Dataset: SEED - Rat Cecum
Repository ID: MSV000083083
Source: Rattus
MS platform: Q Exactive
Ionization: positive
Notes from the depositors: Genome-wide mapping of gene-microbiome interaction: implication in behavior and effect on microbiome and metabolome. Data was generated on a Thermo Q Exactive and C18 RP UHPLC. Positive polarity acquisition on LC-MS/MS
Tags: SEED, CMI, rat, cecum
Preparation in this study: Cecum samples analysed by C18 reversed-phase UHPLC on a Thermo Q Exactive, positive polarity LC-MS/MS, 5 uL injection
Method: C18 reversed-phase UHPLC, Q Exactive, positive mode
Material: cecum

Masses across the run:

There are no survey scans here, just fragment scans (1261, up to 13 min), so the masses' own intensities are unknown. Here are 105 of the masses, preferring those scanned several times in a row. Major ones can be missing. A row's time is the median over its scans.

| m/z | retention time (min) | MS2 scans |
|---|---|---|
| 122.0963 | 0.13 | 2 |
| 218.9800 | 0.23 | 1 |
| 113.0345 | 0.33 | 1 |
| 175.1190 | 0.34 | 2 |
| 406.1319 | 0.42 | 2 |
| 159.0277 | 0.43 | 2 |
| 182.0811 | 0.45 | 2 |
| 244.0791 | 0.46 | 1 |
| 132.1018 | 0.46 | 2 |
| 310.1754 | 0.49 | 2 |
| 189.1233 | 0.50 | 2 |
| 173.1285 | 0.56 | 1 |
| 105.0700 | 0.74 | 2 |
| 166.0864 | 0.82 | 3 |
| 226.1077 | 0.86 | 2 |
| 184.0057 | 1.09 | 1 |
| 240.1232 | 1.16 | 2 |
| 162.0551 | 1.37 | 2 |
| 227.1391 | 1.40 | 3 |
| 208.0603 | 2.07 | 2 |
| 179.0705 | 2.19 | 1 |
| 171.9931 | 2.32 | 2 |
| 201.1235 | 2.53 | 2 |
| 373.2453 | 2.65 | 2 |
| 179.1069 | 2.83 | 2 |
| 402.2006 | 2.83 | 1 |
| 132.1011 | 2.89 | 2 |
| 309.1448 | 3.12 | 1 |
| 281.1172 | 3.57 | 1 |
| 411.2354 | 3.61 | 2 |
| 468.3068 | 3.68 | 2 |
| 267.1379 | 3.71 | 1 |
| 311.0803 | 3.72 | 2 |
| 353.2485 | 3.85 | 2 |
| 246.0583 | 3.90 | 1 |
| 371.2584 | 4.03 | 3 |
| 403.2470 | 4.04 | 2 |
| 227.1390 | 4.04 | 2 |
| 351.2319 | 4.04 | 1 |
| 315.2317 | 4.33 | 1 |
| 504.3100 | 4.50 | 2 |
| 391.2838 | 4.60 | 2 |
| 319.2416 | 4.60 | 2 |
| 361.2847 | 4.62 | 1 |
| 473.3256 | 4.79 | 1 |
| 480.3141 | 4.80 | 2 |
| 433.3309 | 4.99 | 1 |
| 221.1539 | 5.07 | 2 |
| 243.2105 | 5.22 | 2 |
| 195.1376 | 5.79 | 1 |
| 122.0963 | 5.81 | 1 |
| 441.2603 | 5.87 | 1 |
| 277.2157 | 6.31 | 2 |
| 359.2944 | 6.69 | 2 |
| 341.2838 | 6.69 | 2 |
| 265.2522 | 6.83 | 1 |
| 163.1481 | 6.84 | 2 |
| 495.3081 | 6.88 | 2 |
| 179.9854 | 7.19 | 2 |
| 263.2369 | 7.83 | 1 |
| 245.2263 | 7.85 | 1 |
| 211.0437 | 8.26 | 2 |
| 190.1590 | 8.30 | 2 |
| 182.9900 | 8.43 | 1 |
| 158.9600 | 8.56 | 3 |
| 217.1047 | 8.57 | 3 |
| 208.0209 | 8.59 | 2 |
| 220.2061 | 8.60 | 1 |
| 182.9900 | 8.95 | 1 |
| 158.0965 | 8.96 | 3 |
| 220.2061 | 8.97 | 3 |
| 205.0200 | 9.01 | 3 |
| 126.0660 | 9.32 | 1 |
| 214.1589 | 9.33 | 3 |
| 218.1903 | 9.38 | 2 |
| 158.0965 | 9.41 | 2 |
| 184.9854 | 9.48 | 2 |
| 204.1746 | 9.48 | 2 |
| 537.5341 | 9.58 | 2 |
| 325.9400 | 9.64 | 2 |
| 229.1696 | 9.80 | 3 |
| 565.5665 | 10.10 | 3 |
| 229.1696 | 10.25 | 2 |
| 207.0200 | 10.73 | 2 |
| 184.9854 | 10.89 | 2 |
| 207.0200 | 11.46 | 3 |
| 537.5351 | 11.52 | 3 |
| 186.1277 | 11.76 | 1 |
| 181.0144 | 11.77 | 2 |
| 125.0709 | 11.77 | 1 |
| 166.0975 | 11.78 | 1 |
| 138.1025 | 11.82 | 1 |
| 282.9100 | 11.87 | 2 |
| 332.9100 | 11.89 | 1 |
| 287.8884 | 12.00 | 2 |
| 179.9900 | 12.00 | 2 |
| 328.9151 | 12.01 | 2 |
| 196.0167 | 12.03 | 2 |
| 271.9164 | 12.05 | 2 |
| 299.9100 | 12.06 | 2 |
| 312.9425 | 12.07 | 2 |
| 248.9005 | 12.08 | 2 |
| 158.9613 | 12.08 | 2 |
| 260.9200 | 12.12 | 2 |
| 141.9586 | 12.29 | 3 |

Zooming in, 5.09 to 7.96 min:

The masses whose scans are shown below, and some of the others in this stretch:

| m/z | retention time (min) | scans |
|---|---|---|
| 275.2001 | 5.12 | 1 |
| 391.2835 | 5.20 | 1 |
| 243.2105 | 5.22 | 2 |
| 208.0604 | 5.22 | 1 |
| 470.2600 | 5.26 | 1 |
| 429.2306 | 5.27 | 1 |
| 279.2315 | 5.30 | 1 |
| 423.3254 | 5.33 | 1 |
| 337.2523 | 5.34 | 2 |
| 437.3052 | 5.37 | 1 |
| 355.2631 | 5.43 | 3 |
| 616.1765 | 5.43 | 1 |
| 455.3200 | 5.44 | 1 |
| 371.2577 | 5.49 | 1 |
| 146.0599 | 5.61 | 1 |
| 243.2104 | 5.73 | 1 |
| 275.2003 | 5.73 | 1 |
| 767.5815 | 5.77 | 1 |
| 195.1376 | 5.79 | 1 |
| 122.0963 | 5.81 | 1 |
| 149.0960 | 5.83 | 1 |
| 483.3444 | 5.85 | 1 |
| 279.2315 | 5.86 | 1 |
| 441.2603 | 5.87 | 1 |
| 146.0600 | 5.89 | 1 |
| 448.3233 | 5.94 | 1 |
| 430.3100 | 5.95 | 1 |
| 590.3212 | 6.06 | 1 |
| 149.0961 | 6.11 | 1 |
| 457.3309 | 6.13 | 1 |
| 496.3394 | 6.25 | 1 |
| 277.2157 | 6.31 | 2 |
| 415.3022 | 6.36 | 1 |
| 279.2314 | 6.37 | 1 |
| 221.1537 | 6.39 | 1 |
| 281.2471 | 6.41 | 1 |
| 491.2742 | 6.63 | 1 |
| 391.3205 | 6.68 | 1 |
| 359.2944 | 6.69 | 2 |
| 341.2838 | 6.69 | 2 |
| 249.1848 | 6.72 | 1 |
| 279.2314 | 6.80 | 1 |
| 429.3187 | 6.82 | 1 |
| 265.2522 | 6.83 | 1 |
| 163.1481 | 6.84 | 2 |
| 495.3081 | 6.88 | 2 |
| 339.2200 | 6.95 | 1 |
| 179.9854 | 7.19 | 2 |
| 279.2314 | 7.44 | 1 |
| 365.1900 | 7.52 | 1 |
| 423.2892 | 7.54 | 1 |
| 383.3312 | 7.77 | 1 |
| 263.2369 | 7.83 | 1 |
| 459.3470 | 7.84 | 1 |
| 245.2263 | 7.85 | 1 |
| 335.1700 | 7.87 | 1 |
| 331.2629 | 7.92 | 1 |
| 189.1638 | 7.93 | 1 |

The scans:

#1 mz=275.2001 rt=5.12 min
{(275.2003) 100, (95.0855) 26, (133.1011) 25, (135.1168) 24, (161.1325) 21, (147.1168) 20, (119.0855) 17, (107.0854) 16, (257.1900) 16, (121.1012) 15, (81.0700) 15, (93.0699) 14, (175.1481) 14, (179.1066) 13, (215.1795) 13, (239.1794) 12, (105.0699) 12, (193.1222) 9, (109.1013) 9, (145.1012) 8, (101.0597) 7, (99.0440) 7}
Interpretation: The ion is C18H27O2+.
Peak assignments:
- m/z 81.0700 C6H9+ (C12H18O2 lost)
- m/z 93.0699 C7H9+ (C11H18O2 lost)
- m/z 95.0855 C7H11+ (C11H16O2 lost)
- m/z 99.0440 C5H7O2+ (C13H20 lost)
- m/z 101.0597 C5H9O2+ (C13H18 lost)
- m/z 105.0699 C8H9+ (C10H18O2 lost)
- m/z 107.0854 C8H11+ (C10H16O2 lost)
- m/z 109.1013 C8H13+ (C10H14O2 lost)
- m/z 119.0855 C9H11+ (C9H16O2 lost)
- m/z 121.1012 C9H13+ (C9H14O2 lost)
- m/z 133.1011 C10H13+ (C8H14O2 lost)
- m/z 135.1168 C10H15+ (C8H12O2 lost)
- m/z 145.1012 C11H13+ (C7H14O2 lost)
- m/z 147.1168 C11H15+ (C7H12O2 lost)
- m/z 161.1325 C12H17+ (C6H10O2 lost)
- m/z 175.1481 C13H19+ (C5H8O2 lost)
- m/z 179.1066 C11H15O2+ (C7H12 lost)
- m/z 193.1222 C12H17O2+ (C6H10 lost)
- m/z 215.1795 C16H23+ (C2H4O2 lost)
- m/z 239.1794 C18H23+ (2 H2O lost)
- m/z 257.1900 C18H25O+ (H2O lost)
- m/z 275.2003 C18H27O2+ (precursor)

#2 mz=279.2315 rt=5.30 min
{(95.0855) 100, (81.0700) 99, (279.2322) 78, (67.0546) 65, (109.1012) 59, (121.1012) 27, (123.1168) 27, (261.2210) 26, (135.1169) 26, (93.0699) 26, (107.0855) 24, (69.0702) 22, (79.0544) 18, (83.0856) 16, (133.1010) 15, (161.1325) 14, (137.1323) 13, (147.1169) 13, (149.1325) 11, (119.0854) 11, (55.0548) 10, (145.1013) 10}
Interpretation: The ion is C18H31O2+. Likely class: Fatty Acyls.
Peak assignments:
- m/z 55.0548 C4H7+
- m/z 67.0546 C5H7+
- m/z 69.0702 C5H9+
- m/z 79.0544 C6H7+
- m/z 81.0700 C6H9+ (C12H22O2 lost)
- m/z 83.0856 C6H11+ (C12H20O2 lost)
- m/z 93.0699 C7H9+ (C11H22O2 lost)
- m/z 95.0855 C7H11+ (C11H20O2 lost)
- m/z 107.0855 C8H11+ (C10H20O2 lost)
- m/z 109.1012 C8H13+ (C10H18O2 lost)
- m/z 119.0854 C9H11+ (C9H20O2 lost)
- m/z 121.1012 C9H13+ (C9H18O2 lost)
- m/z 123.1168 C9H15+ (C9H16O2 lost)
- m/z 133.1010 C10H13+ (C8H18O2 lost)
- m/z 135.1169 C10H15+ (C8H16O2 lost)
- m/z 137.1323 C10H17+ (C8H14O2 lost)
- m/z 145.1013 C11H13+
- m/z 147.1169 C11H15+ (C7H16O2 lost)
- m/z 149.1325 C11H17+ (C7H14O2 lost)
- m/z 161.1325 C12H17+ (C6H14O2 lost)
- m/z 261.2210 C18H29O+ (H2O lost)
- m/z 279.2322 C18H31O2+ (precursor)

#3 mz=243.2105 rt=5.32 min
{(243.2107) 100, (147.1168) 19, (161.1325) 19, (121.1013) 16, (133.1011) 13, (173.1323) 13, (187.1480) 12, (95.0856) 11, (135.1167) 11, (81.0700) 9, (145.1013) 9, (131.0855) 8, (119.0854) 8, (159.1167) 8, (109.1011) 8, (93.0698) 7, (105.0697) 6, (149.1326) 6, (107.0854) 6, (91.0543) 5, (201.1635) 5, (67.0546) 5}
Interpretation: The ion is C18H27+.
Peak assignments:
- m/z 67.0546 C5H7+ (C13H20 lost)
- m/z 81.0700 C6H9+ (C12H18 lost)
- m/z 91.0543 C7H7+ (C11H20 lost)
- m/z 93.0698 C7H9+ (C11H18 lost)
- m/z 95.0856 C7H11+ (C11H16 lost)
- m/z 105.0697 C8H9+ (C10H18 lost)
- m/z 107.0854 C8H11+ (C10H16 lost)
- m/z 109.1011 C8H13+ (C10H14 lost)
- m/z 119.0854 C9H11+ (C9H16 lost)
- m/z 121.1013 C9H13+ (C9H14 lost)
- m/z 131.0855 C10H11+ (C8H16 lost)
- m/z 133.1011 C10H13+ (C8H14 lost)
- m/z 135.1167 C10H15+ (C8H12 lost)
- m/z 145.1013 C11H13+ (C7H14 lost)
- m/z 147.1168 C11H15+ (C7H12 lost)
- m/z 149.1326 C11H17+ (C7H10 lost)
- m/z 159.1167 C12H15+ (C6H12 lost)
- m/z 161.1325 C12H17+ (C6H10 lost)
- m/z 173.1323 C13H17+ (C5H10 lost)
- m/z 187.1480 C14H19+ (C4H8 lost)
- m/z 201.1635 C15H21+ (C3H6 lost)
- m/z 243.2107 C18H27+ (precursor)

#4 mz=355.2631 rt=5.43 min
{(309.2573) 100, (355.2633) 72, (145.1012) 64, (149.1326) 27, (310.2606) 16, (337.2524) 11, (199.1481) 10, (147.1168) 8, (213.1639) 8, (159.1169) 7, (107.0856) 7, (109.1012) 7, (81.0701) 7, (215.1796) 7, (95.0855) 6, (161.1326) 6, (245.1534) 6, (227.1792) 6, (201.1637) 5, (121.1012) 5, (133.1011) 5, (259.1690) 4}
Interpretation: The ion is C24H35O2+.
Peak assignments:
- m/z 81.0701 C6H9+
- m/z 95.0855 C7H11+
- m/z 107.0856 C8H11+
- m/z 109.1012 C8H13+
- m/z 121.1012 C9H13+
- m/z 133.1011 C10H13+
- m/z 145.1012 C11H13+
- m/z 147.1168 C11H15+
- m/z 149.1326 C11H17+
- m/z 159.1169 C12H15+ (C12H20O2 lost)
- m/z 161.1326 C12H17+ (C12H18O2 lost)
- m/z 199.1481 C15H19+ (C9H16O2 lost)
- m/z 201.1637 C15H21+ (C9H14O2 lost)
- m/z 213.1639 C16H21+ (C8H14O2 lost)
- m/z 215.1796 C16H23+ (C8H12O2 lost)
- m/z 227.1792 C17H23+ (C7H12O2 lost)
- m/z 245.1534 C16H21O2+ (C8H14 lost)
- m/z 259.1690 C17H23O2+ (C7H12 lost)
- m/z 309.2573 C23H33+ (CH2O2 lost)
- m/z 337.2524 C24H33O+ (H2O lost)
- m/z 355.2633 C24H35O2+ (precursor)

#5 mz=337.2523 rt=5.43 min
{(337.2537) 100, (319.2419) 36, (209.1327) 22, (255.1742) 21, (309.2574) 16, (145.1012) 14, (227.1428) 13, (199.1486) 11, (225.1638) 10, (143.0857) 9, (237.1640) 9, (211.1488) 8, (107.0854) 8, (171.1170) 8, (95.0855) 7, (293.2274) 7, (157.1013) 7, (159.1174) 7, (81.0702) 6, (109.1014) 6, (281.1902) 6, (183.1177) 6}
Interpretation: The ion is C24H33O+.
Peak assignments:
- m/z 81.0702 C6H9+
- m/z 95.0855 C7H11+
- m/z 107.0854 C8H11+
- m/z 109.1014 C8H13+
- m/z 143.0857 C11H11+ (C13H22O lost)
- m/z 145.1012 C11H13+ (C13H20O lost)
- m/z 157.1013 C12H13+ (C12H20O lost)
- m/z 159.1174 C12H15+ (C12H18O lost)
- m/z 171.1170 C13H15+ (C11H18O lost)
- m/z 183.1177 C14H15+ (C10H18O lost)
- m/z 199.1486 C15H19+ (C9H14O lost)
- m/z 209.1327 C16H17+ (C8H16O lost)
- m/z 211.1488 C16H19+ (C8H14O lost)
- m/z 225.1638 C17H21+ (C7H12O lost)
- m/z 227.1428 C16H19O+ (C8H14 lost)
- m/z 237.1640 C18H21+ (C6H12O lost)
- m/z 255.1742 C18H23O+ (C6H10 lost)
- m/z 281.1902 C20H25O+ (C4H8 lost)
- m/z 293.2274 C22H29+ (C2H4O lost)
- m/z 309.2574 C23H33+ (CO lost)
- m/z 319.2419 C24H31+ (H2O lost)
- m/z 337.2537 C24H33O+ (precursor)

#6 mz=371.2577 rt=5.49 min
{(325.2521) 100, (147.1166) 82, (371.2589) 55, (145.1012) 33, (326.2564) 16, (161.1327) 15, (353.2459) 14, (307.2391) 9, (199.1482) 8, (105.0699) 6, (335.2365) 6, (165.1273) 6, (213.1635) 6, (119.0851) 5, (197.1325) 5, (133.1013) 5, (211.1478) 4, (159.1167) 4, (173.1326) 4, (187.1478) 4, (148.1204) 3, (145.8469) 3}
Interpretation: The ion is C24H35O3+.
Peak assignments:
- m/z 105.0699 C8H9+
- m/z 119.0851 C9H11+
- m/z 133.1013 C10H13+
- m/z 145.1012 C11H13+
- m/z 147.1166 C11H15+
- m/z 161.1327 C12H17+
- m/z 165.1273 C11H17O+
- m/z 197.1325 C15H17+ (C9H18O3 lost)
- m/z 199.1482 C15H19+ (C9H16O3 lost)
- m/z 211.1478 C16H19+ (C8H16O3 lost)
- m/z 213.1635 C16H21+ (C8H14O3 lost)
- m/z 325.2521 C23H33O+ (CH2O2 lost)
- m/z 335.2365 C24H31O+ (2 H2O lost)
- m/z 371.2589 C24H35O3+ (precursor)

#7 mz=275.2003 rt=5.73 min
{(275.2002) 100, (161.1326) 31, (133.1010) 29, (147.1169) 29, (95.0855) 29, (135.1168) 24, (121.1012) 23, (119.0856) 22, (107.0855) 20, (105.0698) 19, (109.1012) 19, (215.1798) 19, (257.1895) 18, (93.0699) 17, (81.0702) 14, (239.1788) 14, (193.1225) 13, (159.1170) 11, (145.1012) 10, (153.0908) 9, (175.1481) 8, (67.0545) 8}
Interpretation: The ion is C18H27O2+.
Peak assignments:
- m/z 67.0545 C5H7+
- m/z 81.0702 C6H9+ (C12H18O2 lost)
- m/z 93.0699 C7H9+ (C11H18O2 lost)
- m/z 95.0855 C7H11+ (C11H16O2 lost)
- m/z 105.0698 C8H9+ (C10H18O2 lost)
- m/z 107.0855 C8H11+ (C10H16O2 lost)
- m/z 109.1012 C8H13+ (C10H14O2 lost)
- m/z 119.0856 C9H11+ (C9H16O2 lost)
- m/z 121.1012 C9H13+ (C9H14O2 lost)
- m/z 133.1010 C10H13+ (C8H14O2 lost)
- m/z 135.1168 C10H15+ (C8H12O2 lost)
- m/z 145.1012 C11H13+ (C7H14O2 lost)
- m/z 147.1169 C11H15+ (C7H12O2 lost)
- m/z 153.0908 C9H13O2+ (C9H14 lost)
- m/z 159.1170 C12H15+ (C6H12O2 lost)
- m/z 161.1326 C12H17+ (C6H10O2 lost)
- m/z 175.1481 C13H19+ (C5H8O2 lost)
- m/z 193.1225 C12H17O2+ (C6H10 lost)
- m/z 215.1798 C16H23+ (C2H4O2 lost)
- m/z 239.1788 C18H23+ (2 H2O lost)
- m/z 257.1895 C18H25O+ (H2O lost)
- m/z 275.2002 C18H27O2+ (precursor)

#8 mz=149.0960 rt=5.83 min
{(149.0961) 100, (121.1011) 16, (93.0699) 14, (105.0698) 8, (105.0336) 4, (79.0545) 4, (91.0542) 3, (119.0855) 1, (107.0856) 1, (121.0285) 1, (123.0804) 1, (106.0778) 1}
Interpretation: The ion is C10H13O+.
Peak assignments:
- m/z 79.0545 C6H7+ (C4H6O lost)
- m/z 91.0542 C7H7+ (C3H6O lost)
- m/z 93.0699 C7H9+ (C3H4O lost)
- m/z 105.0336 C7H5O+ (C3H8 lost)
- m/z 105.0698 C8H9+ (C2H4O lost)
- m/z 107.0856 C8H11+ (C2H2O lost)
- m/z 119.0855 C9H11+ (CH2O lost)
- m/z 121.1011 C9H13+ (CO lost)
- m/z 123.0804 C8H11O+ (C2H2 lost)
- m/z 149.0961 C10H13O+ (precursor)

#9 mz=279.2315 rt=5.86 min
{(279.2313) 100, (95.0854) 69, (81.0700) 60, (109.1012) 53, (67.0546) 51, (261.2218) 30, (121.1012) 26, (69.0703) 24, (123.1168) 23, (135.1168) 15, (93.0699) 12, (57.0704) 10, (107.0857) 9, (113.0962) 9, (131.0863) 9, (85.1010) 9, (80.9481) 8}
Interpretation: The ion is C18H31O2+.
Peak assignments:
- m/z 57.0704 C4H9+
- m/z 67.0546 C5H7+
- m/z 69.0703 C5H9+
- m/z 81.0700 C6H9+ (C12H22O2 lost)
- m/z 85.1010 C6H13+ (C12H18O2 lost)
- m/z 93.0699 C7H9+ (C11H22O2 lost)
- m/z 95.0854 C7H11+ (C11H20O2 lost)
- m/z 107.0857 C8H11+ (C10H20O2 lost)
- m/z 109.1012 C8H13+ (C10H18O2 lost)
- m/z 113.0962 C7H13O+ (C11H18O lost)
- m/z 121.1012 C9H13+ (C9H18O2 lost)
- m/z 123.1168 C9H15+ (C9H16O2 lost)
- m/z 131.0863 C10H11+
- m/z 135.1168 C10H15+ (C8H16O2 lost)
- m/z 261.2218 C18H29O+ (H2O lost)
- m/z 279.2313 C18H31O2+ (precursor)

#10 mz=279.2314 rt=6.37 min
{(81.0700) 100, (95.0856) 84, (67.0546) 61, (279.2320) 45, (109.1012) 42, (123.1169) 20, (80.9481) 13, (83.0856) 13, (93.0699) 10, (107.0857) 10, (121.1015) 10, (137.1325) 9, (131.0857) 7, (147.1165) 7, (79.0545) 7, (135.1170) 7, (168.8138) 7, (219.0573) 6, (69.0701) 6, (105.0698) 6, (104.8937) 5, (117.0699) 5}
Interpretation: The ion is C18H31O2+. Likely class: Fatty Acyls.
Peak assignments:
- m/z 67.0546 C5H7+
- m/z 69.0701 C5H9+
- m/z 79.0545 C6H7+
- m/z 81.0700 C6H9+ (C12H22O2 lost)
- m/z 83.0856 C6H11+ (C12H20O2 lost)
- m/z 93.0699 C7H9+ (C11H22O2 lost)
- m/z 95.0856 C7H11+ (C11H20O2 lost)
- m/z 105.0698 C8H9+ (C10H22O2 lost)
- m/z 107.0857 C8H11+ (C10H20O2 lost)
- m/z 109.1012 C8H13+ (C10H18O2 lost)
- m/z 117.0699 C9H9+
- m/z 121.1015 C9H13+ (C9H18O2 lost)
- m/z 123.1169 C9H15+ (C9H16O2 lost)
- m/z 131.0857 C10H11+
- m/z 135.1170 C10H15+ (C8H16O2 lost)
- m/z 137.1325 C10H17+ (C8H14O2 lost)
- m/z 147.1165 C11H15+ (C7H16O2 lost)
- m/z 279.2320 C18H31O2+ (precursor)

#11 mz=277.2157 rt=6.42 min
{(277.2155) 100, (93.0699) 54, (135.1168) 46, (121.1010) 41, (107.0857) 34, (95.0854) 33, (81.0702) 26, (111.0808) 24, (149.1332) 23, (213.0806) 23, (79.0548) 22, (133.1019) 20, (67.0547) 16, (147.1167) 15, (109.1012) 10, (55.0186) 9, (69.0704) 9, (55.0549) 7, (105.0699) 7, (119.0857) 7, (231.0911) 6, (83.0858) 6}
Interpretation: The ion is C18H29O2+.
Peak assignments:
- m/z 55.0186 C3H3O+
- m/z 55.0549 C4H7+
- m/z 67.0547 C5H7+
- m/z 69.0704 C5H9+
- m/z 79.0548 C6H7+ (C12H22O2 lost)
- m/z 81.0702 C6H9+ (C12H20O2 lost)
- m/z 83.0858 C6H11+ (C12H18O2 lost)
- m/z 93.0699 C7H9+ (C11H20O2 lost)
- m/z 95.0854 C7H11+ (C11H18O2 lost)
- m/z 105.0699 C8H9+ (C10H20O2 lost)
- m/z 107.0857 C8H11+ (C10H18O2 lost)
- m/z 109.1012 C8H13+ (C10H16O2 lost)
- m/z 111.0808 C7H11O+ (C11H18O lost)
- m/z 119.0857 C9H11+ (C9H18O2 lost)
- m/z 121.1010 C9H13+ (C9H16O2 lost)
- m/z 133.1019 C10H13+ (C8H16O2 lost)
- m/z 135.1168 C10H15+ (C8H14O2 lost)
- m/z 147.1167 C11H15+ (C7H14O2 lost)
- m/z 149.1332 C11H17+ (C7H12O2 lost)
- m/z 277.2155 C18H29O2+ (precursor)

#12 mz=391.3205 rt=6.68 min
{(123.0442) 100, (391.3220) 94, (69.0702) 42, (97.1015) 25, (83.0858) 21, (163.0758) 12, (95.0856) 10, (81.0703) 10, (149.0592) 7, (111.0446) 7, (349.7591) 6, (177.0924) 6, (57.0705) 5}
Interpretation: The ion is C25H43O3+.
Peak assignments:
- m/z 57.0705 C4H9+
- m/z 69.0702 C5H9+
- m/z 81.0703 C6H9+
- m/z 83.0858 C6H11+
- m/z 95.0856 C7H11+
- m/z 97.1015 C7H13+
- m/z 111.0446 C6H7O2+
- m/z 123.0442 C7H7O2+
- m/z 149.0592 C9H9O2+
- m/z 163.0758 C10H11O2+
- m/z 391.3220 C25H43O3+ (precursor)
Chance of each structure for C25H42O3 [M+H]+:
- 1-(3,5-dihydroxyphenyl)nonadecan-2-one, CCCCCCCCCCCCCCCCCC(=O)Cc1cc(O)cc(O)c1, p=0.10
- OCCCCCCCCCCC=CCCCCCCCc1cc(O)cc(O)c1 (in silico), p=0.03
- something else, p=0.87

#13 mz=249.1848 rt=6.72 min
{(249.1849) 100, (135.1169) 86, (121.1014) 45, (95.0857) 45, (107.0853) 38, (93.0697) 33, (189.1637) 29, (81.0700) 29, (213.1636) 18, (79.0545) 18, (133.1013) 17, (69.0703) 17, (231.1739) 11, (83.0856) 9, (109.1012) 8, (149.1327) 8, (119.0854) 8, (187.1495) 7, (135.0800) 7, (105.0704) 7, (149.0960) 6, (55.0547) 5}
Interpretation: The ion is C16H25O2+.
Peak assignments:
- m/z 55.0547 C4H7+ (C12H18O2 lost)
- m/z 69.0703 C5H9+ (C11H16O2 lost)
- m/z 79.0545 C6H7+ (C10H18O2 lost)
- m/z 81.0700 C6H9+ (C10H16O2 lost)
- m/z 83.0856 C6H11+ (C10H14O2 lost)
- m/z 93.0697 C7H9+ (C9H16O2 lost)
- m/z 95.0857 C7H11+ (C9H14O2 lost)
- m/z 105.0704 C8H9+ (C8H16O2 lost)
- m/z 107.0853 C8H11+ (C8H14O2 lost)
- m/z 109.1012 C8H13+ (C8H12O2 lost)
- m/z 119.0854 C9H11+ (C7H14O2 lost)
- m/z 121.1014 C9H13+ (C7H12O2 lost)
- m/z 133.1013 C10H13+ (C6H12O2 lost)
- m/z 135.0800 C9H11O+ (C7H14O lost)
- m/z 135.1169 C10H15+ (C6H10O2 lost)
- m/z 149.0960 C10H13O+ (C6H12O lost)
- m/z 149.1327 C11H17+ (C5H8O2 lost)
- m/z 189.1637 C14H21+ (C2H4O2 lost)
- m/z 213.1636 C16H21+ (2 H2O lost)
- m/z 231.1739 C16H23O+ (H2O lost)
- m/z 249.1849 C16H25O2+ (precursor)

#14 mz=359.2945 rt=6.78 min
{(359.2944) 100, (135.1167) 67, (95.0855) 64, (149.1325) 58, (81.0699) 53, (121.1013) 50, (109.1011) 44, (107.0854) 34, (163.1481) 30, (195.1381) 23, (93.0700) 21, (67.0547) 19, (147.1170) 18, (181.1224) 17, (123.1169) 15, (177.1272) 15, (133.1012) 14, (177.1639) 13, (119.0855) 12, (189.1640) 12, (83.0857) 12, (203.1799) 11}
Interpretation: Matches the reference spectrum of Lithocholic acid. Formula C24H40O3, ion [M+H-H2O]+, structure CC(CCC(=O)O)C1CCC2C3CCC4CC(O)CCC4(C)C3CCC12C.
Peak assignments:
- m/z 67.0547 C5H7+
- m/z 81.0699 C6H9+
- m/z 83.0857 C6H11+
- m/z 93.0700 C7H9+
- m/z 95.0855 C7H11+
- m/z 107.0854 C8H11+
- m/z 109.1011 C8H13+
- m/z 119.0855 C9H11+
- m/z 121.1013 C9H13+
- m/z 123.1169 C9H15+
- m/z 133.1012 C10H13+
- m/z 135.1167 C10H15+
- m/z 147.1170 C11H15+
- m/z 149.1325 C11H17+
- m/z 163.1481 C12H19+ (C12H20O2 lost)
- m/z 177.1272 C12H17O+ (C12H22O lost)
- m/z 177.1639 C13H21+ (C11H18O2 lost)
- m/z 181.1224 C11H17O2+ (C13H22 lost)
- m/z 189.1640 C14H21+ (C10H18O2 lost)
- m/z 195.1381 C12H19O2+ (C12H20 lost)
- m/z 203.1799 C15H23+ (C9H16O2 lost)
- m/z 359.2944 C24H39O2+ (precursor)

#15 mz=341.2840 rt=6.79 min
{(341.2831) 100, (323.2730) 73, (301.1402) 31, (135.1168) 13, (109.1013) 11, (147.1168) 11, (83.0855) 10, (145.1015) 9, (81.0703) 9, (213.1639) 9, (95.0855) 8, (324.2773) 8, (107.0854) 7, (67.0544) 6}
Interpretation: The ion is C24H37O+.
Peak assignments:
- m/z 67.0544 C5H7+
- m/z 81.0703 C6H9+
- m/z 83.0855 C6H11+
- m/z 95.0855 C7H11+
- m/z 107.0854 C8H11+
- m/z 109.1013 C8H13+
- m/z 135.1168 C10H15+
- m/z 145.1015 C11H13+ (C13H24O lost)
- m/z 147.1168 C11H15+ (C13H22O lost)
- m/z 213.1639 C16H21+ (C8H16O lost)
- m/z 323.2730 C24H35+ (H2O lost)
- m/z 341.2831 C24H37O+ (precursor)
Chance of each structure:
- C#CCC(C)C1CCC2C3CC=C4CC(O)CCC4(C)C3CCC12C as [M+H]+, p=0.06
- CC(CCCO)C1CCC2C3C(=O)CC4CC(O)CCC4(C)C3CCC12C as [M+H-2H2O]+, p=0.06
- Lithocholic acid, CC(CCC(=O)O)C1CCC2C3CCC4CC(O)CCC4(C)C3CCC12C as [M+H-2H2O]+, p=0.05
- something else, p=0.83

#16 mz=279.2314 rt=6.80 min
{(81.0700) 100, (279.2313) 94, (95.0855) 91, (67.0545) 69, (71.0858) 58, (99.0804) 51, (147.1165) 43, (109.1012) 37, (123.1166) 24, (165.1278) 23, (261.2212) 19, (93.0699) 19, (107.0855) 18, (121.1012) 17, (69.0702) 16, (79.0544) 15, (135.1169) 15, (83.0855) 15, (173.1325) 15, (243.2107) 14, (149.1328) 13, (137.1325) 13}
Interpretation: The ion is C18H31O2+. Likely class: Fatty Acyls. May be an in-source fragment.
Peak assignments:
- m/z 67.0545 C5H7+
- m/z 69.0702 C5H9+
- m/z 71.0858 C5H11+
- m/z 79.0544 C6H7+
- m/z 81.0700 C6H9+ (C12H22O2 lost)
- m/z 83.0855 C6H11+ (C12H20O2 lost)
- m/z 93.0699 C7H9+ (C11H22O2 lost)
- m/z 95.0855 C7H11+ (C11H20O2 lost)
- m/z 99.0804 C6H11O+ (C12H20O lost)
- m/z 107.0855 C8H11+ (C10H20O2 lost)
- m/z 109.1012 C8H13+ (C10H18O2 lost)
- m/z 121.1012 C9H13+ (C9H18O2 lost)
- m/z 123.1166 C9H15+ (C9H16O2 lost)
- m/z 135.1169 C10H15+ (C8H16O2 lost)
- m/z 137.1325 C10H17+ (C8H14O2 lost)
- m/z 147.1165 C11H15+ (C7H16O2 lost)
- m/z 149.1328 C11H17+ (C7H14O2 lost)
- m/z 165.1278 C11H17O+ (C7H14O lost)
- m/z 243.2107 C18H27+ (2 H2O lost)
- m/z 261.2212 C18H29O+ (H2O lost)
- m/z 279.2313 C18H31O2+ (precursor)

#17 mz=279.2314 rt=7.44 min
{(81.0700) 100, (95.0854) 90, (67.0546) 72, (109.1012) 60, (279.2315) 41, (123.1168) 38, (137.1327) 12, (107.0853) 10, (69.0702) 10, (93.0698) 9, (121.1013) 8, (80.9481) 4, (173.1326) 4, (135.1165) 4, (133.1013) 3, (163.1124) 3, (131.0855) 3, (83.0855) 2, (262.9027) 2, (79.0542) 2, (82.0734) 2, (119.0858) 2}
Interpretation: The ion is C18H31O2+.
Peak assignments:
- m/z 67.0546 C5H7+
- m/z 69.0702 C5H9+
- m/z 81.0700 C6H9+ (C12H22O2 lost)
- m/z 93.0698 C7H9+ (C11H22O2 lost)
- m/z 95.0854 C7H11+ (C11H20O2 lost)
- m/z 107.0853 C8H11+ (C10H20O2 lost)
- m/z 109.1012 C8H13+ (C10H18O2 lost)
- m/z 121.1013 C9H13+ (C9H18O2 lost)
- m/z 123.1168 C9H15+ (C9H16O2 lost)
- m/z 137.1327 C10H17+ (C8H14O2 lost)
- m/z 279.2315 C18H31O2+ (precursor)

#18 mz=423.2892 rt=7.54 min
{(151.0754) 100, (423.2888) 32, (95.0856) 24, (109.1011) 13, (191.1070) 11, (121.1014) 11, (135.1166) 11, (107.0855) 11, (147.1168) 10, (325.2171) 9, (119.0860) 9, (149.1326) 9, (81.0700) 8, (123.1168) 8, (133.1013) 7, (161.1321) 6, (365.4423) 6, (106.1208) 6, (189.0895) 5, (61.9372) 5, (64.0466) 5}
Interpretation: The ion is C28H39O3+.
Peak assignments:
- m/z 81.0700 C6H9+
- m/z 95.0856 C7H11+
- m/z 107.0855 C8H11+
- m/z 109.1011 C8H13+
- m/z 119.0860 C9H11+
- m/z 121.1014 C9H13+
- m/z 123.1168 C9H15+
- m/z 133.1013 C10H13+
- m/z 135.1166 C10H15+
- m/z 147.1168 C11H15+
- m/z 149.1326 C11H17+
- m/z 151.0754 C9H11O2+
- m/z 161.1321 C12H17+
- m/z 191.1070 C12H15O2+
- m/z 325.2171 C22H29O2+ (C6H10O lost)
- m/z 423.2888 C28H39O3+ (precursor)

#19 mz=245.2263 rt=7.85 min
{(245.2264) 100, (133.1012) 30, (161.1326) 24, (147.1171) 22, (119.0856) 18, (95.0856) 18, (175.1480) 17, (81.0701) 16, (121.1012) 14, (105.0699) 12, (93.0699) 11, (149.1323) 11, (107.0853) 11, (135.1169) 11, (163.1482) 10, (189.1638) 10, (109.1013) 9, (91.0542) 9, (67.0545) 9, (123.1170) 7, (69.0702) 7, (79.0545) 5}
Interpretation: The ion is C18H29+.
Peak assignments:
- m/z 67.0545 C5H7+ (C13H22 lost)
- m/z 69.0702 C5H9+ (C13H20 lost)
- m/z 79.0545 C6H7+ (C12H22 lost)
- m/z 81.0701 C6H9+ (C12H20 lost)
- m/z 91.0542 C7H7+ (C11H22 lost)
- m/z 93.0699 C7H9+ (C11H20 lost)
- m/z 95.0856 C7H11+ (C11H18 lost)
- m/z 105.0699 C8H9+ (C10H20 lost)
- m/z 107.0853 C8H11+ (C10H18 lost)
- m/z 109.1013 C8H13+ (C10H16 lost)
- m/z 119.0856 C9H11+ (C9H18 lost)
- m/z 121.1012 C9H13+ (C9H16 lost)
- m/z 123.1170 C9H15+ (C9H14 lost)
- m/z 133.1012 C10H13+ (C8H16 lost)
- m/z 135.1169 C10H15+ (C8H14 lost)
- m/z 147.1171 C11H15+ (C7H14 lost)
- m/z 149.1323 C11H17+ (C7H12 lost)
- m/z 161.1326 C12H17+ (C6H12 lost)
- m/z 163.1482 C12H19+ (C6H10 lost)
- m/z 175.1480 C13H19+ (C5H10 lost)
- m/z 189.1638 C14H21+ (C4H8 lost)
- m/z 245.2264 C18H29+ (precursor)

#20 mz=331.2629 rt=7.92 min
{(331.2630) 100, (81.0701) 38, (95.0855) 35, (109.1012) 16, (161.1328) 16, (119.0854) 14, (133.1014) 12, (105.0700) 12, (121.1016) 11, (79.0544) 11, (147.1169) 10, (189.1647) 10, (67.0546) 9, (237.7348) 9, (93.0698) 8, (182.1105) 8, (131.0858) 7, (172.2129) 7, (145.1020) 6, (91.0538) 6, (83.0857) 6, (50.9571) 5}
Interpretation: The ion is C22H35O2+.
Peak assignments:
- m/z 67.0546 C5H7+
- m/z 79.0544 C6H7+
- m/z 81.0701 C6H9+
- m/z 83.0857 C6H11+
- m/z 91.0538 C7H7+
- m/z 93.0698 C7H9+
- m/z 95.0855 C7H11+
- m/z 105.0700 C8H9+
- m/z 109.1012 C8H13+
- m/z 119.0854 C9H11+
- m/z 121.1016 C9H13+
- m/z 131.0858 C10H11+
- m/z 133.1014 C10H13+ (C12H22O2 lost)
- m/z 145.1020 C11H13+ (C11H22O2 lost)
- m/z 147.1169 C11H15+ (C11H20O2 lost)
- m/z 161.1328 C12H17+ (C10H18O2 lost)
- m/z 189.1647 C14H21+ (C8H14O2 lost)
- m/z 331.2630 C22H35O2+ (precursor)

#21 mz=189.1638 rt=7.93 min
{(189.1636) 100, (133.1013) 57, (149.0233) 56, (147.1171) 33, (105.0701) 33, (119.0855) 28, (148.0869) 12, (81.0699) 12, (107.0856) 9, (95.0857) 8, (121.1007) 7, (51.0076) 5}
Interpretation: The ion is C14H21+.
Peak assignments:
- m/z 81.0699 C6H9+ (C8H12 lost)
- m/z 95.0857 C7H11+ (C7H10 lost)
- m/z 105.0701 C8H9+ (C6H12 lost)
- m/z 107.0856 C8H11+ (C6H10 lost)
- m/z 119.0855 C9H11+ (C5H10 lost)
- m/z 121.1007 C9H13+ (C5H8 lost)
- m/z 133.1013 C10H13+ (C4H8 lost)
- m/z 147.1171 C11H15+ (C3H6 lost)
- m/z 189.1636 C14H21+ (precursor)
Chance of each structure for C14H22O [M+H-H2O]+:
- C=C(C)C1CCC2(C)CCC(O)C=C2C1, p=0.04
- CC1=CC2(C=CC(C)O2)C(C(C)C)CC1, p=0.03
- 7,7-dimethyl-6-methylidenetricyclo[6.2.1.01,5]undecan-3-ol, C=C1C2CC(O)CC23CCC(C3)C1(C)C, p=0.03
- something else, p=0.90

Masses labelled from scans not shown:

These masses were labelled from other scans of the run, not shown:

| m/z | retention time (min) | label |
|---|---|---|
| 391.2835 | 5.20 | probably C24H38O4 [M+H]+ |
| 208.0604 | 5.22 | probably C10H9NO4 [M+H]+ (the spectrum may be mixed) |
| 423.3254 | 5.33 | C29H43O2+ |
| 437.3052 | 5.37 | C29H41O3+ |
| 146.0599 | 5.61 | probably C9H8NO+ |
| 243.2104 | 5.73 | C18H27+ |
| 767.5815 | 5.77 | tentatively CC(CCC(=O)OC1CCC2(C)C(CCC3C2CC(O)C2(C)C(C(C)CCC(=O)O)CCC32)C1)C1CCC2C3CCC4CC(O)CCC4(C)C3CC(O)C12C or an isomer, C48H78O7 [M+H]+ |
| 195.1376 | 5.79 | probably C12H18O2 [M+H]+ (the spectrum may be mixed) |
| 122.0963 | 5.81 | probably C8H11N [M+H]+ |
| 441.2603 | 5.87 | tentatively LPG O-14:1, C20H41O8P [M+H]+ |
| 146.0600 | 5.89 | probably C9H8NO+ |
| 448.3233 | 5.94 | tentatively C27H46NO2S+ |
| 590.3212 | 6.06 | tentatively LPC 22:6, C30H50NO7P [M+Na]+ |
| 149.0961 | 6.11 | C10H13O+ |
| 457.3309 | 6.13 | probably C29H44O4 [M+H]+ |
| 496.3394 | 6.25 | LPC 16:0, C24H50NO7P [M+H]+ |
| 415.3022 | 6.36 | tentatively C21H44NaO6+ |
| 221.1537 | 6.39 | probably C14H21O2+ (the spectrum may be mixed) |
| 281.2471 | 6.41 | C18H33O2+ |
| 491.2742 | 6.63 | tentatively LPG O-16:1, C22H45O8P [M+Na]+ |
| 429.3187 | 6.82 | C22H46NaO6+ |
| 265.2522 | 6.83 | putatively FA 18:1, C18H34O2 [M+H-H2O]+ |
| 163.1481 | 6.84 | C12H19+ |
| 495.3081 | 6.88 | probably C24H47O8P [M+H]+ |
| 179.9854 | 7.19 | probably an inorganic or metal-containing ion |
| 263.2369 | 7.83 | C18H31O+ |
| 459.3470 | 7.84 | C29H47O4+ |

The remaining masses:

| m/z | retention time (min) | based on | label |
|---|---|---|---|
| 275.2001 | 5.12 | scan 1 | C18H27O2+ |
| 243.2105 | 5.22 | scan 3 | C18H27+ |
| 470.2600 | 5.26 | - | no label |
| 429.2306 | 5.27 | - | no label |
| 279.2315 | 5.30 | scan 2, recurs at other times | C18H31O2+ (perhaps background, or a peak's tail) |
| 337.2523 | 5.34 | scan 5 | C24H33O+ |
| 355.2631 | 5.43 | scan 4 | C24H35O2+ |
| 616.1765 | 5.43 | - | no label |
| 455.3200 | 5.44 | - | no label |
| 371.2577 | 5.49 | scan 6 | C24H35O3+ |
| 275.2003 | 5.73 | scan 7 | C18H27O2+ |
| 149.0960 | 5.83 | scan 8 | C10H13O+ |
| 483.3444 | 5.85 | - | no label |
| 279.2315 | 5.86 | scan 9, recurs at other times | C18H31O2+ (perhaps background, or a peak's tail) |
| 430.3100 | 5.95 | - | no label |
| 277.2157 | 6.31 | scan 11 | C18H29O2+ |
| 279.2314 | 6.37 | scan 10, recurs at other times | C18H31O2+ (perhaps background, or a peak's tail) |
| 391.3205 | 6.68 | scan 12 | C25H43O3+ |
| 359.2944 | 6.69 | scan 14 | putatively Lithocholic acid, C24H40O3 [M+H-H2O]+ |
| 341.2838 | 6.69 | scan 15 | C24H37O+ |
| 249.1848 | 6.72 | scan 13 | C16H25O2+ |
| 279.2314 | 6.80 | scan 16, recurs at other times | C18H31O2+ (perhaps background, or a peak's tail) |
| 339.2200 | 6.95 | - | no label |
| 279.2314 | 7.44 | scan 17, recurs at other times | C18H31O2+ (perhaps background, or a peak's tail) |
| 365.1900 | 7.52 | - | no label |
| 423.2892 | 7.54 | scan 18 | C28H39O3+ |
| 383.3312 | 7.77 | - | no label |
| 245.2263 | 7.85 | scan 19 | C18H29+ |
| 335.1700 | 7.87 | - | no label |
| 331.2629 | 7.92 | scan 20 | C22H35O2+ |
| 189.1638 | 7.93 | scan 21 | C14H21+ |